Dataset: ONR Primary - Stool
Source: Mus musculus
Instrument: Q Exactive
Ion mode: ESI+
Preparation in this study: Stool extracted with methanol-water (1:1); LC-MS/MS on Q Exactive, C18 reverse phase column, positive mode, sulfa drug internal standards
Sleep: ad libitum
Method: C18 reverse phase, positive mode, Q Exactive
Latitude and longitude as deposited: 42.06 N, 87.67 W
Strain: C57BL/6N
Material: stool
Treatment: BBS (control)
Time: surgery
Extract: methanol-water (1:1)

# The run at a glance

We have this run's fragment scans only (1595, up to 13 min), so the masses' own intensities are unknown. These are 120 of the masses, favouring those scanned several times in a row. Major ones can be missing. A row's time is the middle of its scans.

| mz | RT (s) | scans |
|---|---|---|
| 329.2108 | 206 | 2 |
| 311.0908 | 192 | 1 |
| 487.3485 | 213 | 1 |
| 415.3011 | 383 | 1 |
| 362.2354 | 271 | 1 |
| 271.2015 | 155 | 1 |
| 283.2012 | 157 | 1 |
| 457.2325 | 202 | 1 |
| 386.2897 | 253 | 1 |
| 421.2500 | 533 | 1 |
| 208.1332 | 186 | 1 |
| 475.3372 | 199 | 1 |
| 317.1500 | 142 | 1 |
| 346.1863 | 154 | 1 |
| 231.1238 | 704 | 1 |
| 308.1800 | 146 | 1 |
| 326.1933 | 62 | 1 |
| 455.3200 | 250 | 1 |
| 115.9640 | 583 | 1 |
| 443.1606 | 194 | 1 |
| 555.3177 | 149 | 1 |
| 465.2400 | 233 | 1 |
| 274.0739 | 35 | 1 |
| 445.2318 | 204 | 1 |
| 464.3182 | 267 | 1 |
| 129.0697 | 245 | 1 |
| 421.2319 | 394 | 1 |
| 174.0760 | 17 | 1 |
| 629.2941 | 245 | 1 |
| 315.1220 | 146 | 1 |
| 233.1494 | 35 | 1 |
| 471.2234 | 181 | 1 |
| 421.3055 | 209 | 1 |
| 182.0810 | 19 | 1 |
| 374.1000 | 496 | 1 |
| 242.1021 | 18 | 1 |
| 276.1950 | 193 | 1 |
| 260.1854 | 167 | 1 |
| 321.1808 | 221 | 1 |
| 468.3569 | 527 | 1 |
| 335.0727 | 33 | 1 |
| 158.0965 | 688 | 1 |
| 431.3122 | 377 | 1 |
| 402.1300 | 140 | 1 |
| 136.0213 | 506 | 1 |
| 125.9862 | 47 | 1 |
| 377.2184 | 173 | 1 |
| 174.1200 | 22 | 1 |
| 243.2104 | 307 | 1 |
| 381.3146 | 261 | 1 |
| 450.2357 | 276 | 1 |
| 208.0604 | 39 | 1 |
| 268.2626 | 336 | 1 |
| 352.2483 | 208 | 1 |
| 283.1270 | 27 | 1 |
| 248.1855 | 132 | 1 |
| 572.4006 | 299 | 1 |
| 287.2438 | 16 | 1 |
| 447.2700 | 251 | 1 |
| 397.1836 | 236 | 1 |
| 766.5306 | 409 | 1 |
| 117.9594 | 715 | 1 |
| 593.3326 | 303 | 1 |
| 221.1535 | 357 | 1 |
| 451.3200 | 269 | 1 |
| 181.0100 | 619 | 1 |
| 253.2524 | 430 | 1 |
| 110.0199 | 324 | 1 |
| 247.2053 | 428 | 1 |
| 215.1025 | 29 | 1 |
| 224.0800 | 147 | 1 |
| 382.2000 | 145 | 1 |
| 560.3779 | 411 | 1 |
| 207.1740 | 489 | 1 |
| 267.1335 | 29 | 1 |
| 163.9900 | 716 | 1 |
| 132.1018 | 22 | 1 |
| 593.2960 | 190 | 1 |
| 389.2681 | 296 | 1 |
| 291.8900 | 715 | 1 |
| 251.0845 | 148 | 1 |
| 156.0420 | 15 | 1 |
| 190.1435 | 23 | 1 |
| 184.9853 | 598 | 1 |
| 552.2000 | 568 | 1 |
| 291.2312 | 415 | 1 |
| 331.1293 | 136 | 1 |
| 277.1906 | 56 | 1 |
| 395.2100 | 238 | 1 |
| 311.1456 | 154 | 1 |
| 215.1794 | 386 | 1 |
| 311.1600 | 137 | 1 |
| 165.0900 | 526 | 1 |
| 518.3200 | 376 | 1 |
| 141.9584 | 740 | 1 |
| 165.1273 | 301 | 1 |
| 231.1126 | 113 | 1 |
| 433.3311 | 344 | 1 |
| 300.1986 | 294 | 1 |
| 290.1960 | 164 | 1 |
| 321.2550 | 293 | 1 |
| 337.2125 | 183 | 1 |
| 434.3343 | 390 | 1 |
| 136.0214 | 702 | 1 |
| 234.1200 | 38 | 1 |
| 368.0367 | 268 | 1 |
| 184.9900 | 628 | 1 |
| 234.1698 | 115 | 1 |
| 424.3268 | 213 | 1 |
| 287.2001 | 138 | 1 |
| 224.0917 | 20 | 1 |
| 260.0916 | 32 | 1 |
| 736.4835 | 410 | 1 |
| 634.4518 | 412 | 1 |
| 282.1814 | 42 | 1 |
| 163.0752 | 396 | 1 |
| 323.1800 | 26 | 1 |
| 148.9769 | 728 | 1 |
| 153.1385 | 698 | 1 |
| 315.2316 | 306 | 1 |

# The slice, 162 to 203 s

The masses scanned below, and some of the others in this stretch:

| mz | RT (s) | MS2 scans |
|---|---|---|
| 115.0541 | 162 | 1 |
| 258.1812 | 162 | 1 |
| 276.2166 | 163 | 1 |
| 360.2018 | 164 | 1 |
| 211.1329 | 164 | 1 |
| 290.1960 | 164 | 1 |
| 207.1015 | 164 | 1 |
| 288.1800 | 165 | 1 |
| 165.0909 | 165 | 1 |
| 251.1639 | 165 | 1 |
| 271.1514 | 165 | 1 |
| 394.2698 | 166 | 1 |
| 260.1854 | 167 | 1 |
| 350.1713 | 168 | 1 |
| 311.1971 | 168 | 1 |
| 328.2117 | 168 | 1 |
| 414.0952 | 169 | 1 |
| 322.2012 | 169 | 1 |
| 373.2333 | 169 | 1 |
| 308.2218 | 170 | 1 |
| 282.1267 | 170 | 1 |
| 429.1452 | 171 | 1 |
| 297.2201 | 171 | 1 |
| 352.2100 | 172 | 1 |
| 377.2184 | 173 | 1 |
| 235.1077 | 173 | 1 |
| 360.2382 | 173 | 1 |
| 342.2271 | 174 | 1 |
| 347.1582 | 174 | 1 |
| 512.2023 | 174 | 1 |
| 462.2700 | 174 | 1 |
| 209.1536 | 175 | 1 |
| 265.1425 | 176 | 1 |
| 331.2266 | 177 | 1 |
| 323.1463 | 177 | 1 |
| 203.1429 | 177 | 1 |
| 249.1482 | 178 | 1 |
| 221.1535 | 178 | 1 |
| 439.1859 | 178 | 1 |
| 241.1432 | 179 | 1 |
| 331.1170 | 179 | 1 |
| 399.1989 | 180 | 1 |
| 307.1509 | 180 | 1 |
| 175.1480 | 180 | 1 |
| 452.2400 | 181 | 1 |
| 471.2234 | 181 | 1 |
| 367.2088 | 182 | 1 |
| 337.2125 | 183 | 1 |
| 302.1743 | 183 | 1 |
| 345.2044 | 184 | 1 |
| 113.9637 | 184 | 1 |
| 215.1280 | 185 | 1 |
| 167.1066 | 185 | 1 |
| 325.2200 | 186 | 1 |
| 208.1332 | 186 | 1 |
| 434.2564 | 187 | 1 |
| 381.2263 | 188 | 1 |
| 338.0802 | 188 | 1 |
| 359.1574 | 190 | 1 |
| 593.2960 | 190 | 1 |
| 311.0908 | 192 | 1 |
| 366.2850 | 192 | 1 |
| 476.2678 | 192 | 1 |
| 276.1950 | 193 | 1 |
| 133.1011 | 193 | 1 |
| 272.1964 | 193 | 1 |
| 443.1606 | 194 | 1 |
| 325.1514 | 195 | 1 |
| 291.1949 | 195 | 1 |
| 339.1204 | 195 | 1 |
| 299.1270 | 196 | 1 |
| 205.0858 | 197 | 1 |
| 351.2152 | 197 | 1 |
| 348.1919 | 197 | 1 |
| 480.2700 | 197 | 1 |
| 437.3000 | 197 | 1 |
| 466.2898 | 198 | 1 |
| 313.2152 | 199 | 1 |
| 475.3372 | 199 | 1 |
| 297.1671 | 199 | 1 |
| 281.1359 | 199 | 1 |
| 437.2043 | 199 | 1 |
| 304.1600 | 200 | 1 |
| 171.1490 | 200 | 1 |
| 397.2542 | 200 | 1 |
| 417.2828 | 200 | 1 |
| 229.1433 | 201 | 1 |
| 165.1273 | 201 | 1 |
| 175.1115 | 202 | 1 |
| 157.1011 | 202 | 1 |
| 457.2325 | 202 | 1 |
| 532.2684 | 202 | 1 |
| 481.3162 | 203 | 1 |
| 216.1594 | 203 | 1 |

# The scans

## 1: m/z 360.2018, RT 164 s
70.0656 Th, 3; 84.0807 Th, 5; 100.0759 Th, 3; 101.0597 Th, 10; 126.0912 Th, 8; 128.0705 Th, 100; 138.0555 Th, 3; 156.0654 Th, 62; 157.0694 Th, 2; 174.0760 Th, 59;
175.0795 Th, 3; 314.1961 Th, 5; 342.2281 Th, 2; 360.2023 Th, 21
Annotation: C17H30NO7+; most likely C17H29NO7 as [M+H]+. No structure assigned. Estimated probability 0.90.
Peak formulas, by exact mass: 360.2023: C17H30NO7+ precursor; 314.1961: C16H28NO5+ (loss of CH2O2); 174.0760: C7H12NO4+; 156.0654: C7H10NO3+; 128.0705: C6H10NO2+; 126.0912: C7H12NO+; 101.0597: C5H9O2+; 84.0807: C5H10N+

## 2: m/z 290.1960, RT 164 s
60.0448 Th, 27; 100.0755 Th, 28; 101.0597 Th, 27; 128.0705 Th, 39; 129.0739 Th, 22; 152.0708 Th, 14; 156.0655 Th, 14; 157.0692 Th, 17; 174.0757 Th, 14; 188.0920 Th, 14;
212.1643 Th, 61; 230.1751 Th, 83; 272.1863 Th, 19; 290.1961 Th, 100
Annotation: C14H28NO5+; most likely C14H27NO5 as [M+H]+. No structure assigned. Estimated probability 0.91.
Peak formulas, by exact mass: 290.1961: C14H28NO5+ precursor; 272.1863: C14H26NO4+ (loss of H2O); 230.1751: C12H24NO3+ (loss of C2H4O2); 212.1643: C12H22NO2+ (loss of C2H6O3); 188.0920: C8H14NO4+; 174.0757: C7H12NO4+; 156.0655: C7H10NO3+; 152.0708: C8H10NO2+; 128.0705: C6H10NO2+; 101.0597: C5H9O2+; 100.0755: C5H10NO+; 60.0448: C2H6NO+

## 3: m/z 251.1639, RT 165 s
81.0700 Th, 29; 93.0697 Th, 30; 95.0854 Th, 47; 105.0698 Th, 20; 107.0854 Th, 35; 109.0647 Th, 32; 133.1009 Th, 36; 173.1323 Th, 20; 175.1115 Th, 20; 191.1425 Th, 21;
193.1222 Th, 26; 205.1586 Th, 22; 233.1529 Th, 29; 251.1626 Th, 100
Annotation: Tentative: 3a-hydroxy-3,5a,9-trimethyl-2H,3H,3aH,4H,5H,5aH,6H,7H,8H,9bH-naphtho[1,2-b]furan-2-one (C15H22O3, [M+H]+), CC1=C2C3OC(=O)C(C)C3(O)CCC2(C)CCC1, or a close isomer.
Peak formulas, by exact mass: 251.1626: C15H23O3+ precursor; 233.1529: C15H21O2+ (loss of H2O); 205.1586: C14H21O+ (loss of CH2O2); 133.1009: C10H13+; 109.0647: C7H9O+; 107.0854: C8H11+; 105.0698: C8H9+; 95.0854: C7H11+; 93.0697: C7H9+; 81.0700: C6H9+

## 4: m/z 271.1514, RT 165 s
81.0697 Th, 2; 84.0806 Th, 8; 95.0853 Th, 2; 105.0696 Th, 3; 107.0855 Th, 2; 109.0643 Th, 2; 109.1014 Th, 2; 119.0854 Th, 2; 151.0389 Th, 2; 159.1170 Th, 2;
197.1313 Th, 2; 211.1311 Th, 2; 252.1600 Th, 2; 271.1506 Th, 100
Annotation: Neutral losses: C2H4O2 to 211.1311. By mass alone: 159.1170 C12H15+, 119.0854 C9H11+, 109.1014 C8H13+, 107.0855 C8H11+, 105.0696 C8H9+, 95.0853 C7H11+, 84.0806 C5H10N+, 81.0697 C6H9+. Often a marker: 84.0806 (lysine or pipecolate immonium); isomers are possible.

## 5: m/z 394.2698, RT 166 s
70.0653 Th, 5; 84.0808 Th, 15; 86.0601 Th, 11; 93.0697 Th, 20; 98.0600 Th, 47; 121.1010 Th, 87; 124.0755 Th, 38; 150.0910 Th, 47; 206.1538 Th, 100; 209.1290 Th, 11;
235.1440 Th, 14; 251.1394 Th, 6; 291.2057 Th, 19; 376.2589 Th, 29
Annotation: Tentative composition C21H36N3O4+. Estimated probability 0.80.
Peak formulas, by exact mass: 376.2589: C21H34N3O3+ (loss of H2O); 291.2057: C17H27N2O2+; 251.1394: C13H19N2O3+; 235.1440: C13H19N2O2+; 209.1290: C11H17N2O2+; 206.1538: C13H20NO+; 150.0910: C9H12NO+; 124.0755: C7H10NO+; 121.1010: C9H13+; 98.0600: C5H8NO+; 93.0697: C7H9+; 86.0601: C4H8NO+; 84.0808: C5H10N+; 70.0653: C4H8N+

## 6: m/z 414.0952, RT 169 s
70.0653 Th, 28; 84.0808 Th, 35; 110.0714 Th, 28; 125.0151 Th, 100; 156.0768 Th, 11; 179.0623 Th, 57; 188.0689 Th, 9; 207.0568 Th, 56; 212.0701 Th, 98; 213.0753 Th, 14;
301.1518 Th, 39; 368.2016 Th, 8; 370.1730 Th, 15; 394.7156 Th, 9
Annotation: By mass alone: 156.0768 C6H10N3O2+, 110.0714 C5H8N3+, 84.0808 C5H10N+, 70.0653 C4H8N+. Often a marker: 110.0714 (histidine immonium), 84.0808 (lysine or pipecolate immonium), 70.0653 (proline immonium); isomers are possible.

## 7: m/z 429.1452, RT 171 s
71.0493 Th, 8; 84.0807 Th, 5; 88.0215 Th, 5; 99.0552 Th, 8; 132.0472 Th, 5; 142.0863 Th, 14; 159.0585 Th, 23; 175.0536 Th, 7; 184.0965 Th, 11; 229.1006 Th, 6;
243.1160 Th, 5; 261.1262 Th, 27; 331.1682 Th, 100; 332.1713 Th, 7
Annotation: C15H30N2O8PS+; most likely C15H29N2O8PS as [M+H]+. No structure assigned. Estimated probability 0.96.
Peak formulas, by exact mass: 331.1682: C15H27N2O4S+ (loss of H3PO4); 261.1262: C11H21N2O3S+; 243.1160: C11H19N2O2S+; 229.1006: C10H17N2O2S+; 184.0965: C9H14NO3+; 159.0585: C6H11N2OS+; 142.0863: C7H12NO2+; 132.0472: C5H10NOS+; 99.0552: C4H7N2O+; 88.0215: C3H6NS+; 84.0807: C5H10N+; 71.0493: C4H7O+
Structure candidates for C15H29N2O8PS [M+H]+, most likely first: 0.48 butanoyl-4'-phosphopantetheine, CCCC(=O)SCCNC(=O)CCNC(=O)C(O)C(C)(C)COP(=O)(O)O; 0.52 not listed

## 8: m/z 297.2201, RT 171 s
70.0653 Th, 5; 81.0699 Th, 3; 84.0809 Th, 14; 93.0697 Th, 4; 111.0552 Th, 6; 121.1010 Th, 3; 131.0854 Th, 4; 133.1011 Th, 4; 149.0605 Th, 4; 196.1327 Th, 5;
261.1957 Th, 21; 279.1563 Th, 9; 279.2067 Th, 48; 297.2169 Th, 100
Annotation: By mass alone: 133.1011 C10H13+, 131.0854 C10H11+, 121.1010 C9H13+, 93.0697 C7H9+, 84.0809 C5H10N+, 81.0699 C6H9+, 70.0653 C4H8N+. Often a marker: 84.0809 (lysine or pipecolate immonium); isomers are possible.

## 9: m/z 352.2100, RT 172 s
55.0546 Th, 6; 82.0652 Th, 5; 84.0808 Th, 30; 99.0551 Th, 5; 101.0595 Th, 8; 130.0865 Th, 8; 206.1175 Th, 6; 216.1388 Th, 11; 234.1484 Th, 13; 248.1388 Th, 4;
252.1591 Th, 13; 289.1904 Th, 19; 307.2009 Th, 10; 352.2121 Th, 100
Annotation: By mass alone: 130.0865 C6H12NO2+, 101.0595 C5H9O2+, 99.0551 C4H7N2O+, 84.0808 C5H10N+, 82.0652 C5H8N+, 55.0546 C4H7+. Often a marker: 84.0808 (lysine or pipecolate immonium); isomers are possible.

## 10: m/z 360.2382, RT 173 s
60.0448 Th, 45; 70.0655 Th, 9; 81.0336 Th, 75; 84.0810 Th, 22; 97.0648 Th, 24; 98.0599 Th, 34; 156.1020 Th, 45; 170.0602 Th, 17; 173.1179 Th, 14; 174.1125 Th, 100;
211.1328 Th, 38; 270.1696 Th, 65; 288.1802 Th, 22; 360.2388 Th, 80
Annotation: Tentative composition C18H34NO6+. A better scan would help confirm this. Estimated probability 0.89.
Peak formulas, by exact mass: 360.2388: C18H34NO6+ precursor; 288.1802: C14H26NO5+ (loss of C4H8O); 270.1696: C14H24NO4+ (loss of C4H10O2); 211.1328: C12H19O3+; 174.1125: C8H16NO3+; 173.1179: C9H17O3+; 170.0602: C11H8NO+; 156.1020: C8H14NO2+; 98.0599: C5H8NO+; 97.0648: C6H9O+; 84.0810: C5H10N+; 81.0336: C5H5O+; 70.0655: C4H8N+; 60.0448: C2H6NO+

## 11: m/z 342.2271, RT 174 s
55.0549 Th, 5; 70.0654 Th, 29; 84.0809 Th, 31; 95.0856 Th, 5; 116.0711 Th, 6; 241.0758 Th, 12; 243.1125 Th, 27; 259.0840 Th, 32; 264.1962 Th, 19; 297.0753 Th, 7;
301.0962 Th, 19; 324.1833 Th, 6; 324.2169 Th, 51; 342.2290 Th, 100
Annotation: The ion is C18H32NO5+. Estimated probability 0.98.
Peak formulas, by exact mass: 342.2290: C18H32NO5+ precursor; 324.2169: C18H30NO4+ (loss of H2O); 264.1962: C16H26NO2+ (loss of C2H6O3); 116.0711: C5H10NO2+; 95.0856: C7H11+; 84.0809: C5H10N+; 70.0654: C4H8N+; 55.0549: C4H7+

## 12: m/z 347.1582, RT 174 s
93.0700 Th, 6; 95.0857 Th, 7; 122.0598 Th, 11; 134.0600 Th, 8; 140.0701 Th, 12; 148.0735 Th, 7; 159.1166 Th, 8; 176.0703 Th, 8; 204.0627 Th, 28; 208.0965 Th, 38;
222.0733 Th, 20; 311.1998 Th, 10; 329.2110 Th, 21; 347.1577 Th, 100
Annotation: By mass alone: 159.1166 C12H15+, 122.0598 C7H8NO+, 95.0857 C7H11+, 93.0700 C7H9+.

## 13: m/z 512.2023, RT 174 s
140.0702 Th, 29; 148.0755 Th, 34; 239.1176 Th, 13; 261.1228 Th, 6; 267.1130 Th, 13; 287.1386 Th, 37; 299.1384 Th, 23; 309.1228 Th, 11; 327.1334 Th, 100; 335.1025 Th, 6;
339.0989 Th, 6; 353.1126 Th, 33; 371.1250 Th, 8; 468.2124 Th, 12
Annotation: Tentative composition C26H30N3O8+. Estimated probability 0.75.
Peak formulas, by exact mass: 468.2124: C25H30N3O6+ (loss of CO2); 371.1250: C19H19N2O6+; 353.1126: C19H17N2O5+; 339.0989: C18H15N2O5+; 335.1025: C19H15N2O4+; 327.1334: C18H19N2O4+; 309.1228: C18H17N2O3+; 299.1384: C17H19N2O3+; 287.1386: C16H19N2O3+; 267.1130: C16H15N2O2+; 261.1228: C14H17N2O3+; 239.1176: C15H15N2O+; 148.0755: C9H10NO+; 140.0702: C7H10NO2+

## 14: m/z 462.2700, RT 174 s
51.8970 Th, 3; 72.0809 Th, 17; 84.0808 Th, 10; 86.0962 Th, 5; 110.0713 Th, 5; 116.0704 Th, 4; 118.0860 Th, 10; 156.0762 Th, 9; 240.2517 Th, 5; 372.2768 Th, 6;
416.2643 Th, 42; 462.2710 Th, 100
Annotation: Tentative composition C23H36N5O5+. Another ion of the same compound would help confirm this. Estimated probability 0.55.
Peak formulas, by exact mass: 462.2710: C23H36N5O5+ precursor; 416.2643: C22H34N5O3+ (loss of CH2O2); 372.2768: C21H34N5O+ (loss of C2H2O4); 156.0762: C6H10N3O2+; 118.0860: C5H12NO2+; 116.0704: C5H10NO2+; 110.0713: C5H8N3+; 86.0962: C5H12N+; 84.0808: C5H10N+; 72.0809: C4H10N+

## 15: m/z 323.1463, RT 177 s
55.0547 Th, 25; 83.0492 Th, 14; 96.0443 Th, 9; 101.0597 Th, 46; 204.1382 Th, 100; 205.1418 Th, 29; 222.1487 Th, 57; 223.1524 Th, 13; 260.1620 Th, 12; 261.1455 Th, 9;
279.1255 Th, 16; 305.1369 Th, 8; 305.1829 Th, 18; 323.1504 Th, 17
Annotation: Tentative composition C15H24NaO6+. The call may need more than this one scan.

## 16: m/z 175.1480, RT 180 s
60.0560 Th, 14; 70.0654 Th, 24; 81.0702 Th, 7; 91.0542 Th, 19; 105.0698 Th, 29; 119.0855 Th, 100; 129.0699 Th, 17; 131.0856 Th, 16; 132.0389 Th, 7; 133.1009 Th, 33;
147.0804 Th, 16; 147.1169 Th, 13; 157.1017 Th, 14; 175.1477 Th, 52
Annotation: Neutral losses: C2H4 to 147.1169, C3H6 to 133.1009, C4H8 to 119.0855. By mass alone: 147.1169 C11H15+, 133.1009 C10H13+, 131.0856 C10H11+, 119.0855 C9H11+, 105.0698 C8H9+, 91.0542 C7H7+, 81.0702 C6H9+. Often a marker: 91.0542 (benzyl or tropylium); isomers are possible.

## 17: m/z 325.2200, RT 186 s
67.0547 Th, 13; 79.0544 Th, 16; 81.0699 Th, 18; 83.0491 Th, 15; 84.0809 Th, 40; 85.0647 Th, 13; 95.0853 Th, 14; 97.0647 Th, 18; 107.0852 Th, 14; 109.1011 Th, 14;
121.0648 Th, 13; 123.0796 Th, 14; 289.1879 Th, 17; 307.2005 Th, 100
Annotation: Tentative composition C18H30NO4+. What was isolated is the M+1 isotope of that ion. Estimated probability 0.70.

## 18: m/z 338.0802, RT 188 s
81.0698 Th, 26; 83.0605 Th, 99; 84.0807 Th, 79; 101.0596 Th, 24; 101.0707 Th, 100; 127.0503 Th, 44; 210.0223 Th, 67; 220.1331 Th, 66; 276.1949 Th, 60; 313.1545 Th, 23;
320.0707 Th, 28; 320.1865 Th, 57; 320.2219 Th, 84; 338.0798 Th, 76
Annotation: Tentative composition C14H16N3O5S+. Estimated probability 0.55.
Peak formulas, by exact mass: 338.0798: C14H16N3O5S+ precursor; 320.0707: C14H14N3O4S+ (loss of H2O); 210.0223: C9H8NO3S+; 127.0503: C5H7N2O2+; 101.0707: C4H9N2O+; 101.0596: C5H9O2+; 84.0807: C5H10N+; 83.0605: C4H7N2+; 81.0698: C6H9+

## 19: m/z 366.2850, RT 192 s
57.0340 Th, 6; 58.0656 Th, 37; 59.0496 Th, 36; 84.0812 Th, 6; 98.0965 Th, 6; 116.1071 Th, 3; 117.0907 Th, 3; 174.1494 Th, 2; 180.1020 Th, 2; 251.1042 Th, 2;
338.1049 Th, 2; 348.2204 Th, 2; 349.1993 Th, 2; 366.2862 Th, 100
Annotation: Tentative formulas, best first: C18H40NO6+ 0.77. Under C18H40NO6+: assigned product ions: 180.1020 C10H14NO2+, 174.1494 C9H20NO2+, 117.0907 C6H13O2+, 59.0496 C3H7O+, 57.0340 C3H5O+.

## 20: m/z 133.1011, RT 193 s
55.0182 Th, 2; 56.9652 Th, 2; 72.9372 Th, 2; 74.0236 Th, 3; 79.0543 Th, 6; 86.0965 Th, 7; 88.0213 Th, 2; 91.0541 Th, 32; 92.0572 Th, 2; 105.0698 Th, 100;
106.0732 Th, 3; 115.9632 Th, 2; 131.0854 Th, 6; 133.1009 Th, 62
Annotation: C10H13+; most likely C10H14O as [M+H-H2O]+. No structure assigned. A better scan would help confirm this. Estimated probability 0.80.
Peak formulas, by exact mass: 133.1009: C10H13+ precursor; 105.0698: C8H9+ (loss of C2H4); 91.0541: C7H7+ (loss of C3H6); 79.0543: C6H7+ (loss of C4H6)

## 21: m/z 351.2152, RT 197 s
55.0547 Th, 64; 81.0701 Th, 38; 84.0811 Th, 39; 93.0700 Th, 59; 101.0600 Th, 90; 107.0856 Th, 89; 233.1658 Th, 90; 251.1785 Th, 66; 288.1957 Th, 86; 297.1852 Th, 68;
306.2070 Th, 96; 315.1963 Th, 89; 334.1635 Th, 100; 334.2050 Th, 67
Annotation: By mass alone: 107.0856 C8H11+, 101.0600 C5H9O2+, 93.0700 C7H9+, 84.0811 C5H10N+, 81.0701 C6H9+, 55.0547 C4H7+. Often a marker: 84.0811 (lysine or pipecolate immonium); isomers are possible.

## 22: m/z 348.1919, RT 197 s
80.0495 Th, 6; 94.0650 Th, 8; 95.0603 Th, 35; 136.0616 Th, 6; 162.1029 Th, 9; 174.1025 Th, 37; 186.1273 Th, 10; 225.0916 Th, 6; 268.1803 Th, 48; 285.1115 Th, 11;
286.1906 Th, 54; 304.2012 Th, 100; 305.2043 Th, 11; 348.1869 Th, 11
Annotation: Tentative formulas, best first: C18H26N3O4+ 0.79. Top candidate: [M+H]+ of C18H25N3O4. Under C18H26N3O4+: fragment formulas: 304.2012 C17H26N3O2+, 286.1906 C17H24N3O+, 268.1803 C17H22N3+, 225.0916 C15H13O2+, 186.1273 C13H16N+, 174.1025 C10H12N3+, 162.1029 C9H12N3+, 95.0603 C5H7N2+, 94.0650 C6H8N+, 80.0495 C5H6N+.

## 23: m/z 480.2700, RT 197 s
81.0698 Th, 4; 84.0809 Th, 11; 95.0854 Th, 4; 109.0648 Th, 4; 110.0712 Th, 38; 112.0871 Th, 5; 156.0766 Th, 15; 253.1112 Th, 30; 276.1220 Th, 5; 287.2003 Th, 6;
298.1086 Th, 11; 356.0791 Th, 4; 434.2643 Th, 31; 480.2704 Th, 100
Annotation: Neutral losses: CH2O2 to 434.2643. By mass alone: 156.0766 C6H10N3O2+, 112.0871 C5H10N3+, 110.0712 C5H8N3+, 109.0648 C7H9O+, 95.0854 C7H11+, 84.0809 C5H10N+, 81.0698 C6H9+. Often a marker: 110.0712 (histidine immonium), 84.0809 (lysine or pipecolate immonium); isomers are possible.

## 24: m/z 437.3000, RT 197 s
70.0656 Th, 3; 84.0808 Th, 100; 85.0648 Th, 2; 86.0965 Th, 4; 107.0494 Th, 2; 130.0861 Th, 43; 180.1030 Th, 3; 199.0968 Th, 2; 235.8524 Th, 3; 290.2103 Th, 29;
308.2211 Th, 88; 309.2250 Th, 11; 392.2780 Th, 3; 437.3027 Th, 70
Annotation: Tentative formulas, best first: C24H41N2O5+ 0.85. Top candidate: [M+H]+ of C24H40N2O5. Under C24H41N2O5+: fragments: 308.2211 C18H30NO3+, 290.2103 C18H28NO2+, 130.0861 C6H12NO2+, 84.0808 C5H10N+.

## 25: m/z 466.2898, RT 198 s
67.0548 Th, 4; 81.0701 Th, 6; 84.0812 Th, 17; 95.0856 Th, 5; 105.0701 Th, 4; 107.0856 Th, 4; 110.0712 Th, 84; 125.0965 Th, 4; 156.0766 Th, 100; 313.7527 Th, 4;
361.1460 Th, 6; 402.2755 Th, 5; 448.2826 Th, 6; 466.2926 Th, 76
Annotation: Tentative composition C24H40N3O6+. Estimated probability 0.64.
Peak formulas, by exact mass: 466.2926: C24H40N3O6+ precursor; 402.2755: C23H36N3O3+ (loss of CH2O2 + H2O); 156.0766: C6H10N3O2+; 110.0712: C5H8N3+; 107.0856: C8H11+; 105.0701: C8H9+; 95.0856: C7H11+; 84.0812: C5H10N+; 81.0701: C6H9+; 67.0548: C5H7+

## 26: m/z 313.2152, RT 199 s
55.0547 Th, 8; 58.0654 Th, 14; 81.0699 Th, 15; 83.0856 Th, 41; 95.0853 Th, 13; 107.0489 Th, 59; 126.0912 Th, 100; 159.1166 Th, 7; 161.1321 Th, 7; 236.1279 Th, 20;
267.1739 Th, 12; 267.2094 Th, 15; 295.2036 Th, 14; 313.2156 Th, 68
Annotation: Tentative composition C21H29O2+. Another ion of the same compound would help confirm this.

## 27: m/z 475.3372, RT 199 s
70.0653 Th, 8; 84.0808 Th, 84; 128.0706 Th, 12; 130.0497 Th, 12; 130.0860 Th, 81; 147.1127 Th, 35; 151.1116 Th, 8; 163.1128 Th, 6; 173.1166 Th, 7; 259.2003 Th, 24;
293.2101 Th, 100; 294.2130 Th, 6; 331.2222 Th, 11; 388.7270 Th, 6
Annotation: By mass alone: 151.1116 C10H15O+, 147.1127 C6H15N2O2+, 130.0497 C5H8NO3+, 128.0706 C6H10NO2+, 84.0808 C5H10N+, 70.0653 C4H8N+. Often a marker: 84.0808 (lysine or pipecolate immonium); isomers are possible.

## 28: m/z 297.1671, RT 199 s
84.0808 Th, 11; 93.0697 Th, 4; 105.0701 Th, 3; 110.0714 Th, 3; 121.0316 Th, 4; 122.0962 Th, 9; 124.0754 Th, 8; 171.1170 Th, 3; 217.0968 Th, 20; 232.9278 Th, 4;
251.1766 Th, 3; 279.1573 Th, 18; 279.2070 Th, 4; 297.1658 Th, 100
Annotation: Tentative formulas, best first: C12H21N6O3+ 0.70. Top candidate: [M+H]+ of C12H20N6O3. Under C12H21N6O3+: fragments: 279.1573 C12H19N6O2+, 124.0754 C7H10NO+, 122.0962 C8H12N+, 110.0714 C5H8N3+, 105.0701 C8H9+, 93.0697 C7H9+, 84.0808 C5H10N+. Neutral losses: H2O to 279.1573.

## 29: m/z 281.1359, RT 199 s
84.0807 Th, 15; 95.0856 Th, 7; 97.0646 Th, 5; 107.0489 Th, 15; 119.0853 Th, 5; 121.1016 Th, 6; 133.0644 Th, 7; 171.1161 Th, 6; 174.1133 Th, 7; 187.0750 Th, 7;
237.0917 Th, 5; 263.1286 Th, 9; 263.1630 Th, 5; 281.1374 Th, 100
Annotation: By mass alone: 171.1161 C13H15+, 121.1016 C9H13+, 119.0853 C9H11+, 97.0646 C6H9O+, 95.0856 C7H11+, 84.0807 C5H10N+. Often a marker: 84.0807 (lysine or pipecolate immonium); isomers are possible.

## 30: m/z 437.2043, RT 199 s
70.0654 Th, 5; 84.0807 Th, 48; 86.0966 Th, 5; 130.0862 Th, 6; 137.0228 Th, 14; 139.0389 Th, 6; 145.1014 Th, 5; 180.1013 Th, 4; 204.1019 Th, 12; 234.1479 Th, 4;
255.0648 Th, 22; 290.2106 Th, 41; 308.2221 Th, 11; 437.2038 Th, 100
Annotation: Tentative composition C23H30N2NaO5+. Another ion of the same compound would help confirm this. Estimated probability 0.66.
Peak formulas, by exact mass: 437.2038: C23H30N2NaO5+ precursor; 290.2106: C18H28NO2+; 255.0648: C15H11O4+; 234.1479: C14H20NO2+; 204.1019: C12H14NO2+; 180.1013: C10H14NO2+; 145.1014: C11H13+; 139.0389: C7H7O3+; 137.0228: C7H5O3+; 130.0862: C6H12NO2+; 86.0966: C5H12N+; 84.0807: C5H10N+; 70.0654: C4H8N+

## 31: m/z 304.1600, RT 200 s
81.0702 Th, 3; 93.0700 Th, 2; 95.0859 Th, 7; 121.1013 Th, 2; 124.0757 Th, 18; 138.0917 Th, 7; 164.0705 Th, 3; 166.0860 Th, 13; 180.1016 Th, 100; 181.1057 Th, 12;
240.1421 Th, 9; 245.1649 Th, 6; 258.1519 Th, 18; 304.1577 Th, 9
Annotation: By mass alone: 138.0917 C8H12NO+, 95.0859 C7H11+.

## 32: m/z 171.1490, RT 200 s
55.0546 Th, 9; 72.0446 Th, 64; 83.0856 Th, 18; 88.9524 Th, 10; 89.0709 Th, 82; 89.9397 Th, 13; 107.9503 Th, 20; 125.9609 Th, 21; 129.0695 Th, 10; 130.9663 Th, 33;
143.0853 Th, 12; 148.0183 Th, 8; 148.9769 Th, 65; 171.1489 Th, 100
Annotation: [M+H]+ of C9H18N2O; best candidate, uncertain: 3-Cyclohexyl-1,1-dimethylurea, CN(C)C(=O)NC1CCCCC1.

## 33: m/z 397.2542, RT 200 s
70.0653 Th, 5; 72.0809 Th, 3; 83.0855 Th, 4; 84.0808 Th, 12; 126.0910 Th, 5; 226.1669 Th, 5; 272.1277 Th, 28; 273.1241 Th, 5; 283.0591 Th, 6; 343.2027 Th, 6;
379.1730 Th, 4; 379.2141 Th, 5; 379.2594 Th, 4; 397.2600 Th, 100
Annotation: By mass alone: 84.0808 C5H10N+, 83.0855 C6H11+, 72.0809 C4H10N+, 70.0653 C4H8N+. Often a marker: 84.0808 (lysine or pipecolate immonium), 70.0653 (proline immonium); isomers are possible.

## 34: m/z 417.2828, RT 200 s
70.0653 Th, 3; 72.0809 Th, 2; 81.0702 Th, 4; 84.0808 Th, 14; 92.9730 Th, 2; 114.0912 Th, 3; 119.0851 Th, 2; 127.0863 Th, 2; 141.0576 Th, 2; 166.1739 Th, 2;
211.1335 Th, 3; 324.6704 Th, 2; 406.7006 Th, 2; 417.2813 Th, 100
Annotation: By mass alone: 119.0851 C9H11+, 114.0912 C6H12NO+, 84.0808 C5H10N+, 81.0702 C6H9+, 72.0809 C4H10N+, 70.0653 C4H8N+. Often a marker: 84.0808 (lysine or pipecolate immonium), 70.0653 (proline immonium); isomers are possible.

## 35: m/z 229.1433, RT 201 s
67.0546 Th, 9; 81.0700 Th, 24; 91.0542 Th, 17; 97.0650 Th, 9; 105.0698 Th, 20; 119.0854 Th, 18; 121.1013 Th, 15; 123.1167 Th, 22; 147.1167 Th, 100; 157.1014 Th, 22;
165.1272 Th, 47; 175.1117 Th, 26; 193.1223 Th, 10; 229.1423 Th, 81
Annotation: Likely the lipid FA 12:2;O2 (C12H20O4, [M+H]+). Estimated probability 0.76.
Peak formulas, by exact mass: 229.1423: C12H21O4+ precursor; 193.1223: C12H17O2+ (loss of 2 H2O); 175.1117: C12H15O+ (loss of 3 H2O); 165.1272: C11H17O+ (loss of CH2O2 + H2O); 157.1014: C12H13+; 147.1167: C11H15+; 123.1167: C9H15+; 121.1013: C9H13+; 119.0854: C9H11+; 105.0698: C8H9+; 97.0650: C6H9O+; 91.0542: C7H7+; 81.0700: C6H9+; 67.0546: C5H7+

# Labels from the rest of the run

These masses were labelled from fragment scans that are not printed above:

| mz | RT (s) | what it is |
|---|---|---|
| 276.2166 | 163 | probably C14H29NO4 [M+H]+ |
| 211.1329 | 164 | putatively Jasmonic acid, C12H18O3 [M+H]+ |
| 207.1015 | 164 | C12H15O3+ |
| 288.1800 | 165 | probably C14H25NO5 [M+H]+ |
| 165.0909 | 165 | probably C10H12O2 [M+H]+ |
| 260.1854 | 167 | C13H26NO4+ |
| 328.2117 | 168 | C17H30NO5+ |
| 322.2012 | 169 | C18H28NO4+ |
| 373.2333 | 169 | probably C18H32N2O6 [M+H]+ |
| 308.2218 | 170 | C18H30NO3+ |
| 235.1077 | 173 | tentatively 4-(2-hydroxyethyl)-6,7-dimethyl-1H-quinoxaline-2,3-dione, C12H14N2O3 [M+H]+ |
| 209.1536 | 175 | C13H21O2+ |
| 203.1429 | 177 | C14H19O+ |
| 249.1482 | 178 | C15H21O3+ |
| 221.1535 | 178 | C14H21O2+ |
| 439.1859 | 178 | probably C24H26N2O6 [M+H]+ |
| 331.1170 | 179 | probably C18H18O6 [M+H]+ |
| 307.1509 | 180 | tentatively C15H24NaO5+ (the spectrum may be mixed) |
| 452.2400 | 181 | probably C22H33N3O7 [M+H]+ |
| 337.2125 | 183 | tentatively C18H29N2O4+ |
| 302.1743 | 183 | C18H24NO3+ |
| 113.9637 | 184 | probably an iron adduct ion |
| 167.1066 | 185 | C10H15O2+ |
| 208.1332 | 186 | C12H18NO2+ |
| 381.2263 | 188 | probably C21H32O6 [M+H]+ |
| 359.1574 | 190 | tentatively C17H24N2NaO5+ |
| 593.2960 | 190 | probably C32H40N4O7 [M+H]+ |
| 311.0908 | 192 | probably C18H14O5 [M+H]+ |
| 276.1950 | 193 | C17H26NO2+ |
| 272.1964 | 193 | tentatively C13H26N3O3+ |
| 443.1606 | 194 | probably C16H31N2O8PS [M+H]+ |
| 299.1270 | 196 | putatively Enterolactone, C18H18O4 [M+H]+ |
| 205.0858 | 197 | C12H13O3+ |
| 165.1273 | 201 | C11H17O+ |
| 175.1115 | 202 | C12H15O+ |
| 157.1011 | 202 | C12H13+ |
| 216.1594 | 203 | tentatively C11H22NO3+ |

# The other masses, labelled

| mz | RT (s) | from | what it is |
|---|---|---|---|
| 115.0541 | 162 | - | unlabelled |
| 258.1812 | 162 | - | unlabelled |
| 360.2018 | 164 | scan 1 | probably C17H29NO7 [M+H]+ |
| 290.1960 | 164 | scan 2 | probably C14H27NO5 [M+H]+ |
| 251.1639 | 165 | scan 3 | tentatively 3a-hydroxy-3,5a,9-trimethyl-2H,3H,3aH,4H,5H,5aH,6H,7H,8H,9bH-naphtho[1,2-b]furan-2-one or an isomer, C15H22O3 [M+H]+ |
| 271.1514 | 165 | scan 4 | unlabelled |
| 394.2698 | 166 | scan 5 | tentatively C21H36N3O4+ |
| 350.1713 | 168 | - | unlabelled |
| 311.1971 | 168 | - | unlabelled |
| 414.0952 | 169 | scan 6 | unlabelled |
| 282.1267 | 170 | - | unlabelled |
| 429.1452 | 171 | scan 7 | probably C15H29N2O8PS [M+H]+ |
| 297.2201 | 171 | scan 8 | unlabelled |
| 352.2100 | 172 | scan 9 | unlabelled |
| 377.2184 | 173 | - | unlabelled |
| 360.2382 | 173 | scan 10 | tentatively C18H34NO6+ |
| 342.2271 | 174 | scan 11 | C18H32NO5+ |
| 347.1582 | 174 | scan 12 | unlabelled |
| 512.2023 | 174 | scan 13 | tentatively C26H30N3O8+ |
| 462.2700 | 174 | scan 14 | tentatively C23H36N5O5+ |
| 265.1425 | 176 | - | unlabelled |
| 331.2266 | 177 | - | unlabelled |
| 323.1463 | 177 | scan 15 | tentatively C15H24NaO6+ |
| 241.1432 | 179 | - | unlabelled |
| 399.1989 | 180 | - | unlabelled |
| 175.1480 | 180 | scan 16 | unlabelled |
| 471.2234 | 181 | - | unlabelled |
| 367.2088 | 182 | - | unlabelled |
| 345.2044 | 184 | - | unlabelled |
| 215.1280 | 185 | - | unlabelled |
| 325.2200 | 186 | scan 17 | perhaps an isotope peak of C18H30NO4+ |
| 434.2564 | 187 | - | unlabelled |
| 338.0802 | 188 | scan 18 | tentatively C14H16N3O5S+ |
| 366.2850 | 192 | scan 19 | unlabelled |
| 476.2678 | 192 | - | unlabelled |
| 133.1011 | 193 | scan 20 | probably C10H14O [M+H-H2O]+ |
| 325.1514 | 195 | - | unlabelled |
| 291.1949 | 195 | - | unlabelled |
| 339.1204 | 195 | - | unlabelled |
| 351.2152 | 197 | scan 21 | unlabelled |
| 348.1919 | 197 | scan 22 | unlabelled |
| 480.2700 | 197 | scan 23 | unlabelled |
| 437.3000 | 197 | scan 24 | unlabelled |
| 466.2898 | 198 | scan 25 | tentatively C24H40N3O6+ |
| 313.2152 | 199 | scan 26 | tentatively C21H29O2+ |
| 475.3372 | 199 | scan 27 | unlabelled |
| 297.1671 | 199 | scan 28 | unlabelled |
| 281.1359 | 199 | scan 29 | unlabelled |
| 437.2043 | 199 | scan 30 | tentatively C23H30N2NaO5+ |
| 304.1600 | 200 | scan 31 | unlabelled |
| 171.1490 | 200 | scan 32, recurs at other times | tentatively 3-Cyclohexyl-1,1-dimethylurea, C9H18N2O [M+H]+ (perhaps background, or a peak's tail) |
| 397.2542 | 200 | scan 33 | unlabelled |
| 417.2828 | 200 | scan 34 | unlabelled |
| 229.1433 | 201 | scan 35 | likely FA 12:2;O2, C12H20O4 [M+H]+ |
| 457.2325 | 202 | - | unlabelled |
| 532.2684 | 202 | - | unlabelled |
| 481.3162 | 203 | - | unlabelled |